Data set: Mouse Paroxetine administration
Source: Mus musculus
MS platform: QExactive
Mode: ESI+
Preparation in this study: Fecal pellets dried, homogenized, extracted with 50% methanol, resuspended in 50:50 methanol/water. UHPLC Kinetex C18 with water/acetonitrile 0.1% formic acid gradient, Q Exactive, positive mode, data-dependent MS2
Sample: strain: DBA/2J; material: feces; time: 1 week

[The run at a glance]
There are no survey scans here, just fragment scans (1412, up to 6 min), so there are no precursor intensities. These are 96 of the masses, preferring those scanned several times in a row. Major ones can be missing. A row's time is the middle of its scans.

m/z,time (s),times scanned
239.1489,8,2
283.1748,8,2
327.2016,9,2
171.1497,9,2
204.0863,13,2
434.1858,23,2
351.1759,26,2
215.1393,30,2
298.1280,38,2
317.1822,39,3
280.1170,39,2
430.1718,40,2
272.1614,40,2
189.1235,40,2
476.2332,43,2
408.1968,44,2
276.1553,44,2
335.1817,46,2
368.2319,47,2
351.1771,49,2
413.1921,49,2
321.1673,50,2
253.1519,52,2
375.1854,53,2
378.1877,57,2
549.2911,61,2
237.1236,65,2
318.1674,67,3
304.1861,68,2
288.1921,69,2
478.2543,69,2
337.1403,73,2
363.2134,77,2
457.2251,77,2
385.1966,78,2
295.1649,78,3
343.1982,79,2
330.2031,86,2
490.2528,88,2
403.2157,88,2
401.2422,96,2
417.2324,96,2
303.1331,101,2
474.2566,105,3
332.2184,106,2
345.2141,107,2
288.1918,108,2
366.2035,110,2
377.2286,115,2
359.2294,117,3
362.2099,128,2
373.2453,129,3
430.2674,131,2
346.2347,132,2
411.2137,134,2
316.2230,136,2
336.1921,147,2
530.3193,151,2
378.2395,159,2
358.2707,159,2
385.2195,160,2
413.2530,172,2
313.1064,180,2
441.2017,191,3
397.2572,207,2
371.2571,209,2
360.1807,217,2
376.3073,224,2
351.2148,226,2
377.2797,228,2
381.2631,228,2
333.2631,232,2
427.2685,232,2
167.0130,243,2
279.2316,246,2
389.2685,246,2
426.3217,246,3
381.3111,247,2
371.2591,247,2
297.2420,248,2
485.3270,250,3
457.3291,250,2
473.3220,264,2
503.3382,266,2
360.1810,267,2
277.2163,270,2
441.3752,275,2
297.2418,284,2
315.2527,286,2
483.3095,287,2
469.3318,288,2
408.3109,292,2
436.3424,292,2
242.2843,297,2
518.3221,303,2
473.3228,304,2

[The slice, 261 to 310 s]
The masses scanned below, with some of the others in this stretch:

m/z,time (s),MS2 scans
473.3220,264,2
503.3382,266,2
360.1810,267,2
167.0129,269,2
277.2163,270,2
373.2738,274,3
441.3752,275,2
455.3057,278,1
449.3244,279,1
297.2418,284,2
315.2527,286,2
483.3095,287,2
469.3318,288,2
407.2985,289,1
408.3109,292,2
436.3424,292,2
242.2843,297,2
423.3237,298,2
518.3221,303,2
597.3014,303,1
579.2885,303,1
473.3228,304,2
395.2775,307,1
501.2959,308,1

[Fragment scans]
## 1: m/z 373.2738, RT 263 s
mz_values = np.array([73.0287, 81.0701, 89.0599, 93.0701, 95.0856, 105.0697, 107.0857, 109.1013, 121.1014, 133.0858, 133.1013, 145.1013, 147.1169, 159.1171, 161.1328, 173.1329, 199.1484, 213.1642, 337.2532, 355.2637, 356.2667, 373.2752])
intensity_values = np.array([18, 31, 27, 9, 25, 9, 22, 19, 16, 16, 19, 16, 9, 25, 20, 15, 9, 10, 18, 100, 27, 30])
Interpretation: Composition C24H37O3+; not identified further. Estimated probability 0.99. Class: Steroids and steroid derivatives.
Peaks: 73.0287: C3H5O2+ | 81.0701: C6H9+ | 93.0701: C7H9+ | 95.0856: C7H11+ | 105.0697: C8H9+ | 107.0857: C8H11+ | 109.1013: C8H13+ | 121.1014: C9H13+ | 133.1013: C10H13+ | 145.1013: C11H13+ | 147.1169: C11H15+ | 159.1171: C12H15+ | 161.1328: C12H17+ | 173.1329: C13H17+ | 199.1484: C15H19+ | 213.1642: C16H21+ | 337.2532: C24H33O+ loss of 2 H2O | 355.2637: C24H35O2+ loss of H2O | 373.2752: C24H37O3+ precursor

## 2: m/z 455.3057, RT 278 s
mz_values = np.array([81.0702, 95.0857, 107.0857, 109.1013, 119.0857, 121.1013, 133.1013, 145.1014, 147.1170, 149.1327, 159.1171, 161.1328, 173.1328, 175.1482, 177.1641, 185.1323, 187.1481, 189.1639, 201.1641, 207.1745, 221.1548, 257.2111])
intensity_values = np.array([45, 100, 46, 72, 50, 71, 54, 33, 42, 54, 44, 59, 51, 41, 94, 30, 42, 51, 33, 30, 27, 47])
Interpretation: By mass alone: 173.1328 C13H17+, 161.1328 C12H17+, 159.1171 C12H15+, 149.1327 C11H17+, 147.1170 C11H15+, 145.1014 C11H13+, 133.1013 C10H13+, 121.1013 C9H13+, 119.0857 C9H11+, 109.1013 C8H13+, 107.0857 C8H11+, 95.0857 C7H11+, 81.0702 C6H9+. Ranked ion formulas (unconfirmed): C31H39N2O+, score 0.15. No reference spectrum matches.

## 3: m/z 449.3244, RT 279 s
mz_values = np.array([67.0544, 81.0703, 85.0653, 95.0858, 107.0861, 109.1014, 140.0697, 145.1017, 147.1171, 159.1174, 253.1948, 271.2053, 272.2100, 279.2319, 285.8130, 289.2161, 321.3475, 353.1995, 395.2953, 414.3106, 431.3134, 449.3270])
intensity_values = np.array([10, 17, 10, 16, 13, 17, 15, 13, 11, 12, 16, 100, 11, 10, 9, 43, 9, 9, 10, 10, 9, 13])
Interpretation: Best ion formula, uncertain: C27H45O5+. Estimated probability 0.53.
Ranked candidates for C27H44O5 [M+H]+: CC1C2C(CC3C4CCC5CC(O)CC(O)C5(C)C4CCC32C)OC12CCC(C)(O)CO2 (0.14) | Paniculogenin, CC1COC2(OC3CC4C5CC(O)C6CC(O)CCC6(C)C5CCC4(C)C3C2C)C(O)C1 (0.05) | CC1COC2(OC3CC4C5CCC6CC(O)C(O)CC6(C)C5CCC4(C)C3C2C)C(O)C1 (0.05) | Asperagenin, CC1C2C(CC3C4CC(O)C5CC(O)CCC5(C)C4CCC32C)OC12CCC(C)(O)CO2 (0.04) | CC1COC(C2(O)OC3CC4C5CCC6CC(O)CCC6(C)C5CC(O)C4(C)C3C2C)C1 (0.04) | not listed (0.68)
Peaks: 67.0544: C5H7+ | 81.0703: C6H9+ | 85.0653: C5H9O+ | 95.0858: C7H11+ | 107.0861: C8H11+ | 109.1014: C8H13+ | 145.1017: C11H13+ | 147.1171: C11H15+ | 159.1174: C12H15+ | 271.2053: C19H27O+ | 279.2319: C18H31O2+ | 289.2161: C19H29O2+ | 395.2953: C27H39O2+ loss of 3 H2O | 431.3134: C27H43O4+ loss of H2O | 449.3270: C27H45O5+ precursor

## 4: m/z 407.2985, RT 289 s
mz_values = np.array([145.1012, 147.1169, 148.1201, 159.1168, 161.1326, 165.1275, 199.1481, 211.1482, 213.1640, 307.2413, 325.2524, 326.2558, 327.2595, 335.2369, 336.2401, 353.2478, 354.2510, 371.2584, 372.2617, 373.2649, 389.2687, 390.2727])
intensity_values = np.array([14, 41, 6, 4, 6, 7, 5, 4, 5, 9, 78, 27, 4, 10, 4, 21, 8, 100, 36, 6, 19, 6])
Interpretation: By mass alone: 161.1326 C12H17+, 147.1169 C11H15+, 145.1012 C11H13+. Formula: undetermined. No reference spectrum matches.

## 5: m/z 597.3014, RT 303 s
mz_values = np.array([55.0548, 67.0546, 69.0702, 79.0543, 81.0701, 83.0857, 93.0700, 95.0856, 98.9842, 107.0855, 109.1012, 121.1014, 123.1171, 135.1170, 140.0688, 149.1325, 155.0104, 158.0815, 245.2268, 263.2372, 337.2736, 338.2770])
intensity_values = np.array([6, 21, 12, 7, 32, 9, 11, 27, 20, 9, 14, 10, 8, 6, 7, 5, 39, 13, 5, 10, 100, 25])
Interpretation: Tentatively the lipid LPI 18:2 (C27H49O12P, [M+H]+). Estimated probability 0.62.
Peaks: 55.0548: C4H7+ | 67.0546: C5H7+ | 69.0702: C5H9+ | 79.0543: C6H7+ | 81.0701: C6H9+ | 83.0857: C6H11+ | 93.0700: C7H9+ | 95.0856: C7H11+ | 98.9842: H4O4P+ | 107.0855: C8H11+ | 109.1012: C8H13+ | 121.1014: C9H13+ | 123.1171: C9H15+ | 135.1170: C10H15+ | 149.1325: C11H17+ | 155.0104: C3H8O5P+ | 245.2268: C18H29+ | 263.2372: C18H31O+ | 337.2736: C21H37O3+

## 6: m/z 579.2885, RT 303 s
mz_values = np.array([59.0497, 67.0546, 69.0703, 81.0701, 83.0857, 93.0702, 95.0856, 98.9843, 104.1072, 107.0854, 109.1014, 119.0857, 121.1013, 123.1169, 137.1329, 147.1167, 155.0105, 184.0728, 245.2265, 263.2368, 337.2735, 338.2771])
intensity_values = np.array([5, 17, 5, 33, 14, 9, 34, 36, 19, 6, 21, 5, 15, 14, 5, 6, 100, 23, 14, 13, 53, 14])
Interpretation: Elutes with scan 5, and together they fit one molecule, C27H49O12P, as [M+H]+ there and [M+H-H2O]+ here. The ion is then C27H48O11P+.
Peaks: 59.0497: C3H7O+ | 67.0546: C5H7+ | 69.0703: C5H9+ | 81.0701: C6H9+ | 83.0857: C6H11+ | 93.0702: C7H9+ | 95.0856: C7H11+ | 98.9843: H4O4P+ | 107.0854: C8H11+ | 109.1014: C8H13+ | 119.0857: C9H11+ | 121.1013: C9H13+ | 123.1169: C9H15+ | 137.1329: C10H17+ | 147.1167: C11H15+ | 155.0105: C3H8O5P+ | 245.2265: C18H29+ | 263.2368: C18H31O+ | 337.2735: C21H37O3+

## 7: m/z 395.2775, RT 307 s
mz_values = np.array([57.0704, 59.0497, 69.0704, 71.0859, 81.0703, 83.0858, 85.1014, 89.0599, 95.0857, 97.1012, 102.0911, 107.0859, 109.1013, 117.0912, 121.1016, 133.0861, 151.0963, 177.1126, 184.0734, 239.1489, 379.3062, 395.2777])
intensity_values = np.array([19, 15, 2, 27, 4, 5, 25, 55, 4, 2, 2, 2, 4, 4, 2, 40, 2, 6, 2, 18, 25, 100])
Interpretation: By mass alone: 109.1013 C8H13+, 95.0857 C7H11+, 89.0599 C4H9O2+, 85.1014 C6H13+, 83.0858 C6H11+, 81.0703 C6H9+, 71.0859 C5H11+, 59.0497 C3H7O+, 57.0704 C4H9+. Possible markers: 89.0599 (polyethylene glycol unit). Ranked ion formulas (unconfirmed): C23H39O5+, score 0.18. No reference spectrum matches.

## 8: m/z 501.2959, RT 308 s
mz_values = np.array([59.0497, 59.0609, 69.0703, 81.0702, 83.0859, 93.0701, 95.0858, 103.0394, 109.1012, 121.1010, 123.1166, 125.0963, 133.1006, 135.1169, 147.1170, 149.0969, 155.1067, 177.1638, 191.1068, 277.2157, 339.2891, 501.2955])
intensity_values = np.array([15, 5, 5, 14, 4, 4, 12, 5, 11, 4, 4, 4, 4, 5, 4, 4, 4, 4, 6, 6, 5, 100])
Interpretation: By mass alone: 149.0969 C10H13O+, 147.1170 C11H15+, 135.1169 C10H15+, 133.1006 C10H13+, 123.1166 C9H15+, 121.1010 C9H13+, 109.1012 C8H13+, 103.0394 C4H7O3+, 95.0858 C7H11+, 93.0701 C7H9+, 83.0859 C6H11+, 81.0702 C6H9+, 69.0703 C5H9+, 59.0609 C2H7N2+, 59.0497 C3H7O+. Ranked ion formulas (unconfirmed): C28H41N2O6+, score 0.20. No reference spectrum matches.

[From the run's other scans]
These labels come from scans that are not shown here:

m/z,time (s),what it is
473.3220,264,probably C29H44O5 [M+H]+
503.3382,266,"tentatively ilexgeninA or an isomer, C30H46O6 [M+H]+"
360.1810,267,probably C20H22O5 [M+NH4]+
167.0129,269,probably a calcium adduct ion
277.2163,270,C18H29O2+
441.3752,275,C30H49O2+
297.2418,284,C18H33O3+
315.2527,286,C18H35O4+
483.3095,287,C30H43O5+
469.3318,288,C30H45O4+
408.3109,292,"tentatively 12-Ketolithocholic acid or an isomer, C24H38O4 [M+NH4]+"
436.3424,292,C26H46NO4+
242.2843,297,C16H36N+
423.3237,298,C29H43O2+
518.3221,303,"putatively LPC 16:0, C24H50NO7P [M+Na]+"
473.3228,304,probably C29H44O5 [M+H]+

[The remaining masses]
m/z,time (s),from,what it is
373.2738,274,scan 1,C24H37O3+
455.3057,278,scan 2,unknown
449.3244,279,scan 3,tentatively C27H45O5+
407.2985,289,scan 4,unknown
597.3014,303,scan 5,"tentatively LPI 18:2, C27H49O12P [M+H]+"
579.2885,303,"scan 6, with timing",probably [M+H-H2O]+ of the molecule that gives 597.3014 (tentatively LPI 18:2)
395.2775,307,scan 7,unknown
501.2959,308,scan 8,unknown

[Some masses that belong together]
- At 303 s, 2 masses probably come from one molecule, tentatively LPI 18:2 (C27H49O12P): 597.3014 [M+H]+ and 579.2885 [M+H-H2O]+.